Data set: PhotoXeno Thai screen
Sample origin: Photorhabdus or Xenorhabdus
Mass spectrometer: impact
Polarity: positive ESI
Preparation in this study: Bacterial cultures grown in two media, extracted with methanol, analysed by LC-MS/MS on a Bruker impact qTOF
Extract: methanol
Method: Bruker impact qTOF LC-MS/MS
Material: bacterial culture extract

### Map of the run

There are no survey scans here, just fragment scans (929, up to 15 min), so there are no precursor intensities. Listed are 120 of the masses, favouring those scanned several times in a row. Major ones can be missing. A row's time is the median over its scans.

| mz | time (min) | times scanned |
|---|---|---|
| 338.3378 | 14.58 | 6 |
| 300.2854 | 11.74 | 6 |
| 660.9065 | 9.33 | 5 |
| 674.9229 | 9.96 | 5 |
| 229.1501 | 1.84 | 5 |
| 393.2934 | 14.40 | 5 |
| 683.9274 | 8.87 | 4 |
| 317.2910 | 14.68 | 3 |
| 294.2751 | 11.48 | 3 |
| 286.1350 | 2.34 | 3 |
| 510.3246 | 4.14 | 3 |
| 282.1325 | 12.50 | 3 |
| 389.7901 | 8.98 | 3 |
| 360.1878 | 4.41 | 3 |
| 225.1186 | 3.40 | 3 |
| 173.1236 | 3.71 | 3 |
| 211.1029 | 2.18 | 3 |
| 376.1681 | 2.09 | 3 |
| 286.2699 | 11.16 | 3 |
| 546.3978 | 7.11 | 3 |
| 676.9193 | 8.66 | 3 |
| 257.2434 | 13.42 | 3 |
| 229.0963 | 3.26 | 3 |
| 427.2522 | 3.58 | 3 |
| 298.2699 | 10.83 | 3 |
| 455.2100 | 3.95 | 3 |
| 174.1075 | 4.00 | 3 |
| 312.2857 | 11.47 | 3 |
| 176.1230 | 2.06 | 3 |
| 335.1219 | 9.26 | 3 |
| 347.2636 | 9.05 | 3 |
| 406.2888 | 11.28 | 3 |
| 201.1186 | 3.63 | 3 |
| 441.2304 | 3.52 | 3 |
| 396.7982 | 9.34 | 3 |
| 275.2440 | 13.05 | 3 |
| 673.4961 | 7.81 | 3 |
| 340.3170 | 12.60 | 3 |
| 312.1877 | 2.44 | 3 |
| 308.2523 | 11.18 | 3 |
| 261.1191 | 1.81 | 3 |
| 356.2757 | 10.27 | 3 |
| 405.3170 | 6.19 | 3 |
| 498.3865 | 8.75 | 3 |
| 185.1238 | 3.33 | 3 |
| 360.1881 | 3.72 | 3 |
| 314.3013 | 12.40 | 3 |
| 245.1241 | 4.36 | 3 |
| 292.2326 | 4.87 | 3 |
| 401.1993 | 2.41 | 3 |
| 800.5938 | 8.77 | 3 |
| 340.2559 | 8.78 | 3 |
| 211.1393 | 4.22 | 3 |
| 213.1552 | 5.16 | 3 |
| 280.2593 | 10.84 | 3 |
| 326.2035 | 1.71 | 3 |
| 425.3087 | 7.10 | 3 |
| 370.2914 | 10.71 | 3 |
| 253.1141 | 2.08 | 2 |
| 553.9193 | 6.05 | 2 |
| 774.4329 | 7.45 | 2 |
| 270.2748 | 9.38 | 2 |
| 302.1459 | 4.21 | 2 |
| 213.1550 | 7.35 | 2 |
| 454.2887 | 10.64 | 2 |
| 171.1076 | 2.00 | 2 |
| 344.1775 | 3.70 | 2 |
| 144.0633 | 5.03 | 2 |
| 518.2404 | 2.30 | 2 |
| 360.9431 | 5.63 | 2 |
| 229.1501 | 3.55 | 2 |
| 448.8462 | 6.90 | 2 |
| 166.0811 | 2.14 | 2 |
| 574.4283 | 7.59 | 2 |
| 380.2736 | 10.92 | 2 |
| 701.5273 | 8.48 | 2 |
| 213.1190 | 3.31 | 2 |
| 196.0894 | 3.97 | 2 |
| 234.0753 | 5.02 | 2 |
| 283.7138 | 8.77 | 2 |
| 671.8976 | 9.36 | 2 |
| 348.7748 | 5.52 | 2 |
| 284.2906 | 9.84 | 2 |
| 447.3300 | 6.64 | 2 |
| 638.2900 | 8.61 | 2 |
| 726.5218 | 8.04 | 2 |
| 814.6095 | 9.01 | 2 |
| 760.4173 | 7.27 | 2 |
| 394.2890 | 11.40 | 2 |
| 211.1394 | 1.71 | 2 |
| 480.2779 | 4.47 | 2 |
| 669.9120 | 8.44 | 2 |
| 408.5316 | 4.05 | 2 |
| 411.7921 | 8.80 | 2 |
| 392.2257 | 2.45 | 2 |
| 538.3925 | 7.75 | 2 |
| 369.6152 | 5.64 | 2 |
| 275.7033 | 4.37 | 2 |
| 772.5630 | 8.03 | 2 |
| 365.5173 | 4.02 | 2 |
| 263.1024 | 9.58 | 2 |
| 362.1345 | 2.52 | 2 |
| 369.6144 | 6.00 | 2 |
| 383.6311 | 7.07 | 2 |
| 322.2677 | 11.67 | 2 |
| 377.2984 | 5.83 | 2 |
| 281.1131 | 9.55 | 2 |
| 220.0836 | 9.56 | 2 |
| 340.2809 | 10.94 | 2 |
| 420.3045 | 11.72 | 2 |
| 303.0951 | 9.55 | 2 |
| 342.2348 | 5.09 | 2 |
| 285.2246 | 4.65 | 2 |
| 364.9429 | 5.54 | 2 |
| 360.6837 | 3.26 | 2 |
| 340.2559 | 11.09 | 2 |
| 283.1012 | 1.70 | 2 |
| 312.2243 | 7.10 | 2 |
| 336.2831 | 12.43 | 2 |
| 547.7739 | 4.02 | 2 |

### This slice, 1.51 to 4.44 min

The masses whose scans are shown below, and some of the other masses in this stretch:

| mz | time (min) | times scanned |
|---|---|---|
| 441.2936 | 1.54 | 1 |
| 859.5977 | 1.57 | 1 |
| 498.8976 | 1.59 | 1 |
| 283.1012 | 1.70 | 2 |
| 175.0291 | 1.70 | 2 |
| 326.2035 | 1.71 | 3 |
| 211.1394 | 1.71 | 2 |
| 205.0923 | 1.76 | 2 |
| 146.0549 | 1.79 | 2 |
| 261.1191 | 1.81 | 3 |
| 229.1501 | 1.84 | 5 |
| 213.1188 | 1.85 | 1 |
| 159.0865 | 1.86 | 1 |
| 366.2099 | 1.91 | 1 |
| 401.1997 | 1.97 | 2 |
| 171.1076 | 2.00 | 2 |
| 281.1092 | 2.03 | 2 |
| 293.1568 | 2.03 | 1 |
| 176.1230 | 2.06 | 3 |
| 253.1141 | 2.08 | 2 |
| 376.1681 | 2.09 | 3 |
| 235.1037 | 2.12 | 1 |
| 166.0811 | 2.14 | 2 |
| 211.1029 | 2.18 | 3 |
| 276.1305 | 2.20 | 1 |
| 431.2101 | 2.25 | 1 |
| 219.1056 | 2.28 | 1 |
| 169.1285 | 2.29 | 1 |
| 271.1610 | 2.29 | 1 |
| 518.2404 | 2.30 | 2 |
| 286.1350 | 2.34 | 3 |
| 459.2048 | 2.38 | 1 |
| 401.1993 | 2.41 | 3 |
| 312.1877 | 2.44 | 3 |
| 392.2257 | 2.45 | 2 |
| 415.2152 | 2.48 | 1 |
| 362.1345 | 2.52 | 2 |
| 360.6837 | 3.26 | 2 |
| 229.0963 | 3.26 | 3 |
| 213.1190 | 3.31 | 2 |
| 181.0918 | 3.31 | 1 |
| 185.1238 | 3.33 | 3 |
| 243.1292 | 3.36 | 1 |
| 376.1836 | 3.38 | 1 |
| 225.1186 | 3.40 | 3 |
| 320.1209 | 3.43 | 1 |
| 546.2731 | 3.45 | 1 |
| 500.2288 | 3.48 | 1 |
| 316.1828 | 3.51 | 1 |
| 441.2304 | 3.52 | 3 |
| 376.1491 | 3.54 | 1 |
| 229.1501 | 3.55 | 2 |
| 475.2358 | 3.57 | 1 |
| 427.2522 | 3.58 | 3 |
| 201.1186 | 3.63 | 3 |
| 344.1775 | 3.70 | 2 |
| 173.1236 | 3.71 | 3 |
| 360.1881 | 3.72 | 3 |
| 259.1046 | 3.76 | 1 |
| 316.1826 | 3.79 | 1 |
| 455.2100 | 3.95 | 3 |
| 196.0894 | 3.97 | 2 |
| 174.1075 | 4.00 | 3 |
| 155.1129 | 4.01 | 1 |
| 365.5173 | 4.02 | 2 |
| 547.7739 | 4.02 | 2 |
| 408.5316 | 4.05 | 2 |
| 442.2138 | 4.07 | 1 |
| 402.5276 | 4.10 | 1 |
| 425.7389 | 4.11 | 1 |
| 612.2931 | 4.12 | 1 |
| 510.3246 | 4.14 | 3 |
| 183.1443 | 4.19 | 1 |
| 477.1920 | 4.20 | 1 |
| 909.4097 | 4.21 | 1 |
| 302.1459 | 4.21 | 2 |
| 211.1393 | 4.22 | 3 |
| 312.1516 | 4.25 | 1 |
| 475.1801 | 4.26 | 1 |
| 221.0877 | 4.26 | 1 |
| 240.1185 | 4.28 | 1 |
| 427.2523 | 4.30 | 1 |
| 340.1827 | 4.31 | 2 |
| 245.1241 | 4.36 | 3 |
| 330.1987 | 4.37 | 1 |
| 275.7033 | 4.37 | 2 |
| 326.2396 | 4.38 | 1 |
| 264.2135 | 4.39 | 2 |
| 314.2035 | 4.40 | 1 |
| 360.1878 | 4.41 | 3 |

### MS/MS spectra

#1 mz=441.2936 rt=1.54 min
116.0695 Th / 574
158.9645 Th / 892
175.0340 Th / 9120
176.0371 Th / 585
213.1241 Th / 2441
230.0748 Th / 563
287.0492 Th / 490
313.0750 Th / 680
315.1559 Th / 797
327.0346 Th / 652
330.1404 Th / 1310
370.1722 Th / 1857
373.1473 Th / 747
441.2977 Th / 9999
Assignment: Best ion formula, uncertain: C26H42NaO4+. This spectrum alone may not be enough to confirm it.
Candidates for C26H42O4 [M+Na]+, with the chance of each:
- Diisononyl phthalate, CC(C)CCCCCCOC(=O)c1ccccc1C(=O)OCCCCCCC(C)C 28%
- Bis(3,5,5-trimethylhexyl) phthalate, CC(CCOC(=O)c1ccccc1C(=O)OCCC(C)CC(C)(C)C)CC(C)(C)C 6%
- bis(2,4-dimethylheptyl) benzene-1,2-dicarboxylate, CCCC(C)CC(C)COC(=O)c1ccccc1C(=O)OCC(C)CC(C)CCC 4%
- Dinonyl phthalate, CCCCCCCCCOC(=O)c1ccccc1C(=O)OCCCCCCCCC 3%
- none of these 59%
Peak assignments:
- m/z 441.2977 C26H42NaO4+ precursor
- m/z 315.1559 C17H24NaO4+
- m/z 175.0340 C8H8NaO3+

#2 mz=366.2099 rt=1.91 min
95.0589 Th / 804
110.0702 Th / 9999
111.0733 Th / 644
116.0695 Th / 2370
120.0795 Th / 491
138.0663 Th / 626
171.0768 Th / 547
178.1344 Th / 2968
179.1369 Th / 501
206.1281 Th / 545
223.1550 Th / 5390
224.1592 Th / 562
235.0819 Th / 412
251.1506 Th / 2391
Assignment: Ion C17H28N5O4+, likely [M+H]+ of C17H27N5O4; structure open. Likely class: Carboxylic acids and derivatives.
Candidates for C17H27N5O4 [M+H]+, with the chance of each:
- CC(C)CC(NC(=O)C(N)Cc1cnc[nH]1)C(=O)N1CCCC1C(=O)O 44%
- CCC(C)C(NC(=O)C(N)Cc1cnc[nH]1)C(=O)N1CCCC1C(=O)O 16%
- none of these 40%
Peak assignments:
- m/z 251.1506 C12H19N4O2+
- m/z 235.0819 C10H11N4O3+
- m/z 223.1550 C11H19N4O+
- m/z 206.1281 C11H16N3O+
- m/z 171.0768 C7H11N2O3+
- m/z 138.0663 C6H8N3O+
- m/z 120.0795 C8H10N+
- m/z 116.0695 C5H10NO2+
- m/z 110.0702 C5H8N3+
- m/z 95.0589 C5H7N2+

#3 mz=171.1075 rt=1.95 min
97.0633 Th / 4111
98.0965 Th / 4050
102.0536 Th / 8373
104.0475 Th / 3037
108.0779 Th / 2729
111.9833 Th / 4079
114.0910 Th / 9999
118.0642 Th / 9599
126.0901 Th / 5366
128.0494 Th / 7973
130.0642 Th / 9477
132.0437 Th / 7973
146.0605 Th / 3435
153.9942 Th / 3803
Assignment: Small ions: 98.0965 C6H12N+. No confident formula. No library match.

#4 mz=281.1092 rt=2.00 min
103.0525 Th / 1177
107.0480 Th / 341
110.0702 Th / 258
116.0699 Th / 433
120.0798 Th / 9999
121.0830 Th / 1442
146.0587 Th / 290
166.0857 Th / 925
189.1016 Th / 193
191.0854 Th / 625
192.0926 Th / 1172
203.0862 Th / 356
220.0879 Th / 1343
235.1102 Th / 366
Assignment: Ion C13H17N2O5+, likely [M+H]+ of C13H16N2O5; structure open. A better scan would help confirm this.
Candidates for C13H16N2O5 [M+H]+, with the chance of each:
- beta-aspartyl-phenylalanine, NC(CC(=O)NC(Cc1ccccc1)C(=O)O)C(=O)O 43%
- Asp-Phe, NC(CC(=O)O)C(=O)NC(Cc1ccccc1)C(=O)O 5%
- none of these 52%
Peak assignments:
- m/z 166.0857 C9H12NO2+
- m/z 120.0798 C8H10N+
- m/z 116.0699 C5H10NO2+
- m/z 103.0525 C8H7+

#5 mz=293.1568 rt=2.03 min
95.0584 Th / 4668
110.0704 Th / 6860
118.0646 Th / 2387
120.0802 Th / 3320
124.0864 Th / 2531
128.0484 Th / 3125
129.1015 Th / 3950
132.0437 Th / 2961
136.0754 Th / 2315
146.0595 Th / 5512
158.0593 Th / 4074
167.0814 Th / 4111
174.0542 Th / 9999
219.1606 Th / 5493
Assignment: Candidate ion formulas, none certain: C14H21N4O3+ 0.20. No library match.

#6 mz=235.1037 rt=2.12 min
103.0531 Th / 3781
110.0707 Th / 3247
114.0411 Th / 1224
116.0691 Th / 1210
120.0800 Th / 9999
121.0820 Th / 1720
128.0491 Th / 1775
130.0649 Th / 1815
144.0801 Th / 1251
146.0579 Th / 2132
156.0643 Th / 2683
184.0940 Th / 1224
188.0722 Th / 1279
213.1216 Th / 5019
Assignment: Best ion formula, uncertain: C12H15N2O3+. A better scan would help confirm this.
Peak assignments:
- m/z 156.0643 C7H10NO3+ loss of C5H5N
- m/z 146.0579 C9H8NO+ loss of C3H7NO2
- m/z 144.0801 C10H10N+ loss of C2H5NO3
- m/z 130.0649 C9H8N+
- m/z 128.0491 C9H6N+
- m/z 120.0800 C8H10N+
- m/z 116.0691 C5H10NO2+
- m/z 103.0531 C8H7+

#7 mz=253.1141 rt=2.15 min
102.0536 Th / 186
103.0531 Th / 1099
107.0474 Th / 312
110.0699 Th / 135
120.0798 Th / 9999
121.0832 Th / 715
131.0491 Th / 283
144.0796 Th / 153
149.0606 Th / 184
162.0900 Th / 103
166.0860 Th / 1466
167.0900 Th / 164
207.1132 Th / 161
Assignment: Tentatively Ser-phe, NC(CO)C(=O)NC(Cc1ccccc1)C(=O)O or a related isomer (C12H16N2O4, [M+H]+). Likely class: Carboxylic acids and derivatives.
Peak assignments:
- m/z 166.0860 C9H12NO2+ loss of C3H5NO2
- m/z 120.0798 C8H10N+
- m/z 103.0531 C8H7+

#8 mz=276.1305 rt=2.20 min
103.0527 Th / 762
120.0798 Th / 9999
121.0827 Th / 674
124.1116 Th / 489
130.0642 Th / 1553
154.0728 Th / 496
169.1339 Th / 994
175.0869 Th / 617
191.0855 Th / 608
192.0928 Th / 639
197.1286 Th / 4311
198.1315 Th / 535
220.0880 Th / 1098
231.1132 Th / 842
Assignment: Tentatively Cyclo(S-Phe-S-Gln), NC(=O)CCC1NC(=O)C(Cc2ccccc2)NC1=O or a related isomer (C14H17N3O3, [M+H]+). A better scan would help confirm this.
Peak assignments:
- m/z 231.1132 C13H15N2O2+ loss of CH3NO
- m/z 175.0869 C10H11N2O+
- m/z 130.0642 C9H8N+
- m/z 124.1116 C8H14N+
- m/z 120.0798 C8H10N+
- m/z 103.0527 C8H7+

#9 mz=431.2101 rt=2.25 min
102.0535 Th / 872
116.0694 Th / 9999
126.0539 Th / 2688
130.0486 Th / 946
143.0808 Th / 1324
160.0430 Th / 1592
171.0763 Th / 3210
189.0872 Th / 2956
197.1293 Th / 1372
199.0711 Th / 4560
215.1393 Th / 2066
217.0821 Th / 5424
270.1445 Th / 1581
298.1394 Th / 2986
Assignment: Ion C18H31N4O8+, likely [M+H]+ of C18H30N4O8; structure open.
Peak assignments:
- m/z 298.1394 C13H20N3O5+
- m/z 199.0711 C8H11N2O4+
- m/z 189.0872 C7H13N2O4+
- m/z 171.0763 C7H11N2O3+
- m/z 143.0808 C6H11N2O2+
- m/z 130.0486 C5H8NO3+
- m/z 126.0539 C6H8NO2+
- m/z 116.0694 C5H10NO2+
- m/z 102.0535 C4H8NO2+

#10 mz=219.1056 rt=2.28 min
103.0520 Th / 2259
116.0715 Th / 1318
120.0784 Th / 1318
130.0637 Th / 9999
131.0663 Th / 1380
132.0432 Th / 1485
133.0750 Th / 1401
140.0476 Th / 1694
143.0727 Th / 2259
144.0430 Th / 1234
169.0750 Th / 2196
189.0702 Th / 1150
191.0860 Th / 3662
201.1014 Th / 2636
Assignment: No confident formula. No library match.

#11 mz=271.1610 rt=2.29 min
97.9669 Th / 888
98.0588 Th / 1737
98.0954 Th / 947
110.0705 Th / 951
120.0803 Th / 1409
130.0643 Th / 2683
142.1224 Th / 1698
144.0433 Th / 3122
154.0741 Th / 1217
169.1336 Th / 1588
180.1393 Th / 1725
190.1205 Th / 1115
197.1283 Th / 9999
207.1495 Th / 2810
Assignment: Small ions: 98.0954 C6H12N+. No confident formula. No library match.

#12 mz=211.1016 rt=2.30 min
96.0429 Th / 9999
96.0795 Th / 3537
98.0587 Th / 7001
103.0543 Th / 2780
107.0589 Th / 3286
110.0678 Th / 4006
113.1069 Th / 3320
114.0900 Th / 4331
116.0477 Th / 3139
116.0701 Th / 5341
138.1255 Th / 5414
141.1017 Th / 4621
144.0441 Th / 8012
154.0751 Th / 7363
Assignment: No confident formula. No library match.

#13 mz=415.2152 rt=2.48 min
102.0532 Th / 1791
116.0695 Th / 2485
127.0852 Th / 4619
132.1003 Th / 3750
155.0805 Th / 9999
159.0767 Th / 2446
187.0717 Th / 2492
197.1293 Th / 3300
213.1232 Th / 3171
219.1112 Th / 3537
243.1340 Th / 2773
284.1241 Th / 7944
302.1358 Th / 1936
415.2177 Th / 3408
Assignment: Ion C18H31N4O7+, likely [M+H]+ of C18H30N4O7; structure open. Likely class: Polypeptides.
Candidates for C18H30N4O7 [M+H]+, with the chance of each:
- CC(C)CC(NC(=O)C(CCC(=O)O)NC(=O)CNC(=O)C1CCCN1)C(=O)O (in silico) 6%
- CCC(C)C(NC(=O)C(CCC(=O)O)NC(=O)CNC(=O)C1CCCN1)C(=O)O (in silico) 5%
- none of these 89%
Peak assignments:
- m/z 415.2177 C18H31N4O7+ precursor
- m/z 219.1112 C12H15N2O2+
- m/z 213.1232 C10H17N2O3+
- m/z 187.0717 C7H11N2O4+
- m/z 159.0767 C6H11N2O3+
- m/z 155.0805 C7H11N2O2+
- m/z 132.1003 C6H14NO2+
- m/z 127.0852 C6H11N2O+
- m/z 116.0695 C5H10NO2+

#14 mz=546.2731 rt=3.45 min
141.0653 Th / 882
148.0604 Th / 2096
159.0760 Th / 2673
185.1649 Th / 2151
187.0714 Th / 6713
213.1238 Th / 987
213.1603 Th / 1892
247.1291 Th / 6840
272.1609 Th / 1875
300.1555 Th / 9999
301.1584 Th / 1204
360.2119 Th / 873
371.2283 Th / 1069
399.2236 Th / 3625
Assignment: Ion C23H40N5O10+, likely [M+H]+ of C23H39N5O10; structure open.
Peak assignments:
- m/z 187.0714 C7H11N2O4+
- m/z 185.1649 C10H21N2O+
- m/z 159.0760 C6H11N2O3+
- m/z 141.0653 C6H9N2O2+

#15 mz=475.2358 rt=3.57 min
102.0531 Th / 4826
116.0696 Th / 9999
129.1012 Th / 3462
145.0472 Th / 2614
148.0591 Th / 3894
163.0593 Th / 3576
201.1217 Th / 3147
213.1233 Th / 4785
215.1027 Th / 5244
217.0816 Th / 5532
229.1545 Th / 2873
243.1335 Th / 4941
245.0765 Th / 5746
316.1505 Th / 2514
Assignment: Ion C20H35N4O9+, likely [M+H]+ of C20H34N4O9; structure open. Likely class: Polypeptides.
Peak assignments:
- m/z 243.1335 C11H19N2O4+
- m/z 229.1545 C11H21N2O3+
- m/z 217.0816 C8H13N2O5+
- m/z 215.1027 C9H15N2O4+
- m/z 213.1233 C10H17N2O3+
- m/z 201.1217 C9H17N2O3+
- m/z 148.0591 C5H10NO4+
- m/z 116.0696 C5H10NO2+

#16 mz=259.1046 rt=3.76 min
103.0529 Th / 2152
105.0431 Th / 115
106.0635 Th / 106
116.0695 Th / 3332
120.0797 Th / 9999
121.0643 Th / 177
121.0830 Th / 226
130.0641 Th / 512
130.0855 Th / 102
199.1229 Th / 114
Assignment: Composition C14H15N2O3+; not identified further. Likely class: Carboxylic acids and derivatives.
Peak assignments:
- m/z 130.0641 C9H8N+
- m/z 120.0797 C8H10N+
- m/z 116.0695 C5H10NO2+
- m/z 103.0529 C8H7+

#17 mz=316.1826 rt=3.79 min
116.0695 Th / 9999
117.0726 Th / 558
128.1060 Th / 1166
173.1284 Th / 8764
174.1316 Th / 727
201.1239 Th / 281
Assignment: Ion C14H26N3O5+, likely [M+H]+ of C14H25N3O5; structure open. Likely class: Carboxylic acids and derivatives.
Candidates for C14H25N3O5 [M+H]+, with the chance of each:
- Thr-Val-Pro, CC(C)C(NC(=O)C(N)C(C)O)C(=O)N1CCCC1C(=O)O 29%
- Val-Thr-Pro, CC(C)C(N)C(=O)NC(C(=O)N1CCCC1C(=O)O)C(C)O 5%
- Leu-Ser-Pro, CC(C)CC(N)C(=O)NC(CO)C(=O)N1CCCC1C(=O)O 4%
- Ser-Leu-Pro, CC(C)CC(NC(=O)C(N)CO)C(=O)N1CCCC1C(=O)O 4%
- none of these 58%
Peak assignments:
- m/z 173.1284 C8H17N2O2+
- m/z 128.1060 C7H14NO+
- m/z 116.0695 C5H10NO2+

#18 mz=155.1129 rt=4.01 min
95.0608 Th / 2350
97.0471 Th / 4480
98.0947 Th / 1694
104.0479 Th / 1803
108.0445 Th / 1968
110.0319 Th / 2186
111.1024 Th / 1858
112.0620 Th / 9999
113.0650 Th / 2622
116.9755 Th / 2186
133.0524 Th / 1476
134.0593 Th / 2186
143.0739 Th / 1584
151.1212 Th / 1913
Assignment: No confident formula. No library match.

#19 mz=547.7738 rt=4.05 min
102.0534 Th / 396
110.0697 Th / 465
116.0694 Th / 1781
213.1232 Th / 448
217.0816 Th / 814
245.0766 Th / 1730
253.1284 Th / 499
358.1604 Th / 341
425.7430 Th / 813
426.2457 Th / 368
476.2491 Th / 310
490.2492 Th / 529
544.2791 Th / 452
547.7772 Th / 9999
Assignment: Small ions: 116.0694 C5H10NO2+, 102.0534 C4H8NO2+. No confident formula. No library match.

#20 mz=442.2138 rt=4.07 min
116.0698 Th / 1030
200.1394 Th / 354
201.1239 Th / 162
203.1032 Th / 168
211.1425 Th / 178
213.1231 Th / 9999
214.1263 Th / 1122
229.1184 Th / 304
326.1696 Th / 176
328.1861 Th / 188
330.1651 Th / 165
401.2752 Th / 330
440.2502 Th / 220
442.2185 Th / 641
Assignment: Small ions: 116.0698 C5H10NO2+. Candidate ion formulas, none certain: C24H32N3O3S+ 0.19. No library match.

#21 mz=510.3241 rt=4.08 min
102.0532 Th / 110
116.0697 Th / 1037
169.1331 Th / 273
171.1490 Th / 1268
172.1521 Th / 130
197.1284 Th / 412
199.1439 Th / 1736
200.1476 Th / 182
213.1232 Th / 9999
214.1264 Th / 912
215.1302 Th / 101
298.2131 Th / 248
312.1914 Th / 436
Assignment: [M+H]+ of C25H43N5O6; probably CC(C)C(N)C(=O)NC(C(=O)NC(C(=O)N1CCCC1C(=O)N1CCCC1C(=O)O)C(C)C)C(C)C or a near isomer. Likely class: Polypeptides.
Peak assignments:
- m/z 312.1914 C15H26N3O4+
- m/z 213.1232 C10H17N2O3+
- m/z 199.1439 C10H19N2O2+
- m/z 197.1284 C10H17N2O2+
- m/z 171.1490 C9H19N2O+
- m/z 116.0697 C5H10NO2+

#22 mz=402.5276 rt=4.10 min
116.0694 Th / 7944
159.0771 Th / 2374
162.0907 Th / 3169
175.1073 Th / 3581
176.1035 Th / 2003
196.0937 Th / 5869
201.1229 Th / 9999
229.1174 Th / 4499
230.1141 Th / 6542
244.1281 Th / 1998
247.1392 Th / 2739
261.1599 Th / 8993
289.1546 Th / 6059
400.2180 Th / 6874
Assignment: Small ions: 116.0694 C5H10NO2+. No confident formula. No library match.

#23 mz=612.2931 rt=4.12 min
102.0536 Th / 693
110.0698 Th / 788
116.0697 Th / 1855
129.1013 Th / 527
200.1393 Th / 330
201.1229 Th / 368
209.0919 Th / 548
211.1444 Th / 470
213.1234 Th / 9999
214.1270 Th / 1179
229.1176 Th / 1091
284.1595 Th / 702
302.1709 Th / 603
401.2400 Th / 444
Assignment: Small ions: 116.0697 C5H10NO2+, 102.0536 C4H8NO2+. No confident formula. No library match.

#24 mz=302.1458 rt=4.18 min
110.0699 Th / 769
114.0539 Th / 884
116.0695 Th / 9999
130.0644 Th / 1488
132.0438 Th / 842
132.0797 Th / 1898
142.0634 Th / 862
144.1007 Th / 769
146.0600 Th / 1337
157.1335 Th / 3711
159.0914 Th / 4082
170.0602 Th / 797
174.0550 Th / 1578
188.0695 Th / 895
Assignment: Small ions: 116.0695 C5H10NO2+. Candidate ion formulas, none certain: C16H20N3O3+ 0.46. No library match.

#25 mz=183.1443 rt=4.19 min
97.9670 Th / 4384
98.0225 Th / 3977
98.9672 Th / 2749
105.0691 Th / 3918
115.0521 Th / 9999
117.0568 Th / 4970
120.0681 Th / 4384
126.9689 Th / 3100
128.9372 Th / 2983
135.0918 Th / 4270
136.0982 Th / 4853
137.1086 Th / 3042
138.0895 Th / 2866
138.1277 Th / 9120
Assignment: No confident formula. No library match.

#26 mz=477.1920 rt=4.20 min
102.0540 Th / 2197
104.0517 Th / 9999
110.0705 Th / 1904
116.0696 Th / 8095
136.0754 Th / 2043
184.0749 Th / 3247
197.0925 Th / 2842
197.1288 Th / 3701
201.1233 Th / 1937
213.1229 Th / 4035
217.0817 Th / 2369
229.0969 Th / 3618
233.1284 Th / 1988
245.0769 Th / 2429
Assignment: Small ions: 116.0696 C5H10NO2+, 102.0540 C4H8NO2+. No confident formula. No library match.

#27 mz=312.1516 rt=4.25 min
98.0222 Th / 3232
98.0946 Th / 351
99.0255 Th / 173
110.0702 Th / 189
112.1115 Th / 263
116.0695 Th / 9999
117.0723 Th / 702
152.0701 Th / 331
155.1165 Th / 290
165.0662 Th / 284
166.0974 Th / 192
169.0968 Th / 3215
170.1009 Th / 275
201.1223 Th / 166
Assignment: Ion C14H22N3O5+, likely [M+H]+ of C14H21N3O5; structure open. Likely class: Carboxylic acids and derivatives.
Peak assignments:
- m/z 169.0968 C8H13N2O2+
- m/z 116.0695 C5H10NO2+
- m/z 98.0222 C4H4NO2+

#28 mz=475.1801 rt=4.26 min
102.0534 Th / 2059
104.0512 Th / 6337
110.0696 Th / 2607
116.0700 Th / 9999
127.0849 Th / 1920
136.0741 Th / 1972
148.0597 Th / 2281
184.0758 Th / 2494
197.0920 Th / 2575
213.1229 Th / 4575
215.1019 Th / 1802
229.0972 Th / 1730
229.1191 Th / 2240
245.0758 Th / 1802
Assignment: Small ions: 116.0700 C5H10NO2+, 102.0534 C4H8NO2+. No confident formula. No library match.

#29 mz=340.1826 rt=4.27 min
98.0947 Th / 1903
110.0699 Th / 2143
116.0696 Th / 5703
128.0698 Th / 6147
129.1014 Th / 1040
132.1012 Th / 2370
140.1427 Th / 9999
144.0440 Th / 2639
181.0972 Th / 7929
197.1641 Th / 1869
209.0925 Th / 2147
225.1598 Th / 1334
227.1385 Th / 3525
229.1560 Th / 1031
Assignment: Small ions: 140.1427 C9H18N+, 116.0696 C5H10NO2+, 98.0947 C6H12N+. Candidate ion formulas, none certain: C16H26N3O5+ 0.08. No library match.

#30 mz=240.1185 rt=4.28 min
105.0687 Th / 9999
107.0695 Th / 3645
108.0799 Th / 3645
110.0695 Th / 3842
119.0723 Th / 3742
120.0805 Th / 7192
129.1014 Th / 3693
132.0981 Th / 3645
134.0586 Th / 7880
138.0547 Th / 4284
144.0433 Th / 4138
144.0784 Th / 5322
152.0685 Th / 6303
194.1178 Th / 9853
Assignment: Ion C12H18NO4+, likely [M+H]+ of C12H17NO4; structure open. A better scan would help confirm this.
Candidates for C12H17NO4 [M+H]+, with the chance of each:
- CC1=C(C(=O)O)C(C(C)C)C(C(=O)O)=C(C)N1 13%
- CCCC1C(C(=O)O)=C(C)NC(C)=C1C(=O)O 8%
- none of these 79%
Peak assignments:
- m/z 194.1178 C11H16NO2+ loss of CH2O2
- m/z 152.0685 C8H10NO2+ loss of C4H8O2
- m/z 144.0784 C10H10N+
- m/z 144.0433 C9H6NO+
- m/z 138.0547 C7H8NO2+
- m/z 134.0586 C8H8NO+
- m/z 120.0805 C8H10N+
- m/z 108.0799 C7H10N+
- m/z 107.0695 C4H11O3+
- m/z 105.0687 C8H9+

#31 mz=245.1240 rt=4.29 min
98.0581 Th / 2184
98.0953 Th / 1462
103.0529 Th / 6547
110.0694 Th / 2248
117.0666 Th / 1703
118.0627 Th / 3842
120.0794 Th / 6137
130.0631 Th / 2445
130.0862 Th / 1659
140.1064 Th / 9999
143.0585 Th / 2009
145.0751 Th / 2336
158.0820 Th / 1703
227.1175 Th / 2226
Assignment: Ion C14H17N2O2+, likely [M+H]+ of C14H16N2O2; structure open. A better scan would help confirm this.
Peak assignments:
- m/z 227.1175 C14H15N2O+ loss of H2O
- m/z 145.0751 C9H9N2+
- m/z 143.0585 C9H7N2+
- m/z 140.1064 C8H14NO+
- m/z 130.0862 C6H12NO2+
- m/z 130.0631 C9H8N+
- m/z 120.0794 C8H10N+
- m/z 118.0627 C8H8N+
- m/z 117.0666 C4H9N2O2+
- m/z 103.0529 C8H7+
- m/z 98.0953 C6H12N+
- m/z 98.0581 C5H8NO+

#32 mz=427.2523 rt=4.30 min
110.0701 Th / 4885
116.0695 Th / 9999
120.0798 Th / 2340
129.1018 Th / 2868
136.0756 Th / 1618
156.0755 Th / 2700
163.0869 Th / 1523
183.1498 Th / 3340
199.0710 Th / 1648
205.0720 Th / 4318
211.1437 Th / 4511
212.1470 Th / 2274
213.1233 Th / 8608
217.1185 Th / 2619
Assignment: Ion C20H35N4O6+, likely [M+H]+ of C20H34N4O6; structure open. A better scan would help confirm this.
Peak assignments:
- m/z 213.1233 C10H17N2O3+
- m/z 211.1437 C11H19N2O2+
- m/z 205.0720 C9H9N4O2+
- m/z 199.0710 C8H11N2O4+
- m/z 183.1498 C10H19N2O+
- m/z 163.0869 C9H11N2O+
- m/z 156.0755 C6H10N3O2+
- m/z 136.0756 C8H10NO+
- m/z 120.0798 C8H10N+
- m/z 116.0695 C5H10NO2+
- m/z 110.0701 C5H8N3+

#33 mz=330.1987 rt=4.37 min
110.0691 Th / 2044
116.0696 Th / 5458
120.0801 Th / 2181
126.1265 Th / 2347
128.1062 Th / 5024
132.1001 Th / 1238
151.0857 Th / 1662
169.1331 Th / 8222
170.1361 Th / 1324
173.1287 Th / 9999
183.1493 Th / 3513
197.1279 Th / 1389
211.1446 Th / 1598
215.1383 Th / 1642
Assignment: Best ion formula, uncertain: C15H28N3O5+. A better scan would help confirm this.
Peak assignments:
- m/z 215.1383 C10H19N2O3+
- m/z 211.1446 C11H19N2O2+
- m/z 197.1279 C10H17N2O2+
- m/z 183.1493 C10H19N2O+
- m/z 173.1287 C8H17N2O2+
- m/z 169.1331 C9H17N2O+
- m/z 151.0857 C8H11N2O+
- m/z 132.1001 C6H14NO2+
- m/z 128.1062 C7H14NO+
- m/z 126.1265 C8H16N+
- m/z 120.0801 C8H10N+
- m/z 116.0696 C5H10NO2+
- m/z 110.0691 C5H8N3+

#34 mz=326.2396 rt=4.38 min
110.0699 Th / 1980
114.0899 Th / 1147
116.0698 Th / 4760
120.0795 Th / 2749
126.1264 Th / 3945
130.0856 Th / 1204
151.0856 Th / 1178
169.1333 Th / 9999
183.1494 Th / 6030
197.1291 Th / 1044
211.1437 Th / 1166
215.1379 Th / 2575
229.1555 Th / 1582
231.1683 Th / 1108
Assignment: Small ions: 126.1264 C8H16N+, 116.0698 C5H10NO2+. Candidate ion formulas, none certain: C17H32N3O3+ 0.12. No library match.

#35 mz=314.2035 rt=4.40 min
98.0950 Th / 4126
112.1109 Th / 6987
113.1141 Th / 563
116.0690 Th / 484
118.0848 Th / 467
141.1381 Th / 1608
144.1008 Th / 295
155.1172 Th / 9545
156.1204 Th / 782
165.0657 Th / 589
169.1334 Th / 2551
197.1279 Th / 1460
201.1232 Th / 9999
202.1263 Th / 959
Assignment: Ion C15H28N3O4+, likely [M+H]+ of C15H27N3O4; structure open. Likely class: Carboxylic acids and derivatives.
Peak assignments:
- m/z 201.1232 C9H17N2O3+
- m/z 197.1279 C10H17N2O2+
- m/z 169.1334 C9H17N2O+
- m/z 165.0657 C8H9N2O2+
- m/z 155.1172 C8H15N2O+
- m/z 141.1381 C8H17N2+
- m/z 118.0848 C5H12NO2+
- m/z 116.0690 C5H10NO2+
- m/z 112.1109 C7H14N+
- m/z 98.0950 C6H12N+

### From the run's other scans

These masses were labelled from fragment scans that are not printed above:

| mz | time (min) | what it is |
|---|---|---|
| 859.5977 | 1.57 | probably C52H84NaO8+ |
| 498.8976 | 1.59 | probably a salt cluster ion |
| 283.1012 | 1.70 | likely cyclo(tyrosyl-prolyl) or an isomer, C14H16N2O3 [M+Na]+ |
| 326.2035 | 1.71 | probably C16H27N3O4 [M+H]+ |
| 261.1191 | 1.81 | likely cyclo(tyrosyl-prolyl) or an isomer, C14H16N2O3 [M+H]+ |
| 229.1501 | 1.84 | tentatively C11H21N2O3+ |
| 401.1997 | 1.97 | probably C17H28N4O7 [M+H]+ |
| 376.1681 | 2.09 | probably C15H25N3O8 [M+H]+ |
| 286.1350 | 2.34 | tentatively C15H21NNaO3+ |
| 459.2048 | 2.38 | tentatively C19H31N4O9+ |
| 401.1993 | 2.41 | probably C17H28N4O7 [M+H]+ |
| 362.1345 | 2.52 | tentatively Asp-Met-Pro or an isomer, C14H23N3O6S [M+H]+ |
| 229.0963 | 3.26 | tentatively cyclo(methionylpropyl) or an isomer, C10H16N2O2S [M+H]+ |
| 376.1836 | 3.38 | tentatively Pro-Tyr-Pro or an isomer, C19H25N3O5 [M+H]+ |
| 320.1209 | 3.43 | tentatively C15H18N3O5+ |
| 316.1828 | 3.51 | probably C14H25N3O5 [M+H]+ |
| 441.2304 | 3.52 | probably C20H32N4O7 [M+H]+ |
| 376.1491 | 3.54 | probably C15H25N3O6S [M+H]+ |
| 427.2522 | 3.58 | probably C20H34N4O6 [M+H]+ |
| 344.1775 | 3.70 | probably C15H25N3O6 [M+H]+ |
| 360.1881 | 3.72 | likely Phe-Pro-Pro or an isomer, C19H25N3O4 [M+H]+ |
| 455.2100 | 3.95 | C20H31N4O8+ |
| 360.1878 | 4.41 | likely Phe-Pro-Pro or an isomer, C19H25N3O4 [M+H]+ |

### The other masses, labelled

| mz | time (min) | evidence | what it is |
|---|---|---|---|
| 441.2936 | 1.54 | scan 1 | tentatively C26H42NaO4+ |
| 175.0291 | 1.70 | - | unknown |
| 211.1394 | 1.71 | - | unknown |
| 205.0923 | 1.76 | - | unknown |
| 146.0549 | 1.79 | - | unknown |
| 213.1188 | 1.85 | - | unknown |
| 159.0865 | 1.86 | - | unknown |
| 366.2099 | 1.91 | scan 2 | probably C17H27N5O4 [M+H]+ |
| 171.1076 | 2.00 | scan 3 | unknown |
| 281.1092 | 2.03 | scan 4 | probably C13H16N2O5 [M+H]+ |
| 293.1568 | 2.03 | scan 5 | unknown |
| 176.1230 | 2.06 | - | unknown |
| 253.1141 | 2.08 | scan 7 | tentatively Ser-phe or an isomer, C12H16N2O4 [M+H]+ |
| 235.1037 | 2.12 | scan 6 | tentatively C12H15N2O3+ |
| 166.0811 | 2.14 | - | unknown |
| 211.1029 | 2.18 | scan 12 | unknown |
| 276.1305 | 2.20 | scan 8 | tentatively Cyclo(S-Phe-S-Gln) or an isomer, C14H17N3O3 [M+H]+ |
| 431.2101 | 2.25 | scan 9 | probably C18H30N4O8 [M+H]+ |
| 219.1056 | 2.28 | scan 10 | unknown |
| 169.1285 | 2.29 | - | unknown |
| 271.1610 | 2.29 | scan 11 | unknown |
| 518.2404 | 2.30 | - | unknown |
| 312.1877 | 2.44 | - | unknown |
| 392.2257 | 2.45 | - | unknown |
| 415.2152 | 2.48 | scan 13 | probably C18H30N4O7 [M+H]+ |
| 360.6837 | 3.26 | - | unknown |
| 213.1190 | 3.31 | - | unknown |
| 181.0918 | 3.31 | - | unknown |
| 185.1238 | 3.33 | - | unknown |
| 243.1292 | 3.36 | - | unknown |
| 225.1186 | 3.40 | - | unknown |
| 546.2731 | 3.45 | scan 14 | probably C23H39N5O10 [M+H]+ |
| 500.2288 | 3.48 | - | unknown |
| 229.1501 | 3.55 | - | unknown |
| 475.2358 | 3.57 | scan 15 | probably C20H34N4O9 [M+H]+ |
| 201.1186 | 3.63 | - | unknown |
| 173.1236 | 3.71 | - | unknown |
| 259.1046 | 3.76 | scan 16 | C14H15N2O3+ |
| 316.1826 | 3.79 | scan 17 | probably C14H25N3O5 [M+H]+ |
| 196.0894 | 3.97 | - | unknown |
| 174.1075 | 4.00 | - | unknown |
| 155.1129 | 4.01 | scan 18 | unknown |
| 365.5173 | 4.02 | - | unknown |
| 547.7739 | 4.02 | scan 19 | unknown |
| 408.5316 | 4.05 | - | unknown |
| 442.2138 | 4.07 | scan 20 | unknown |
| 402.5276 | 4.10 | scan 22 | unknown |
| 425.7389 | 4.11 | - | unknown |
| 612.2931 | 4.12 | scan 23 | unknown |
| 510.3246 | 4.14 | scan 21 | likely CC(C)C(N)C(=O)NC(C(=O)NC(C(=O)N1CCCC1C(=O)N1CCCC1C(=O)O)C(C)C)C(C)C or an isomer, C25H43N5O6 [M+H]+ |
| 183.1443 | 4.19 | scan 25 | unknown |
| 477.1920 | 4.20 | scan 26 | unknown |
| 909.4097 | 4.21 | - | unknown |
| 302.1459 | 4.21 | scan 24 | unknown |
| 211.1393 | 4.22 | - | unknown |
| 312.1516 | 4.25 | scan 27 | probably C14H21N3O5 [M+H]+ |
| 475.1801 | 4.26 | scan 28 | unknown |
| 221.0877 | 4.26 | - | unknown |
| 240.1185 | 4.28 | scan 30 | probably C12H17NO4 [M+H]+ |
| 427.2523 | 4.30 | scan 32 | probably C20H34N4O6 [M+H]+ |
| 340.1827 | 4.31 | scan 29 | unknown |
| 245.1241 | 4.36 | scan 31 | probably C14H16N2O2 [M+H]+ |
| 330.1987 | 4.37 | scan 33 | tentatively C15H28N3O5+ |
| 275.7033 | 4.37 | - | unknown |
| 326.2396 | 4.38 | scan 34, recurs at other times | unknown (perhaps background, or a peak's tail) |
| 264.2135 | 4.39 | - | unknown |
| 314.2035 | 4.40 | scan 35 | probably C15H27N3O4 [M+H]+ |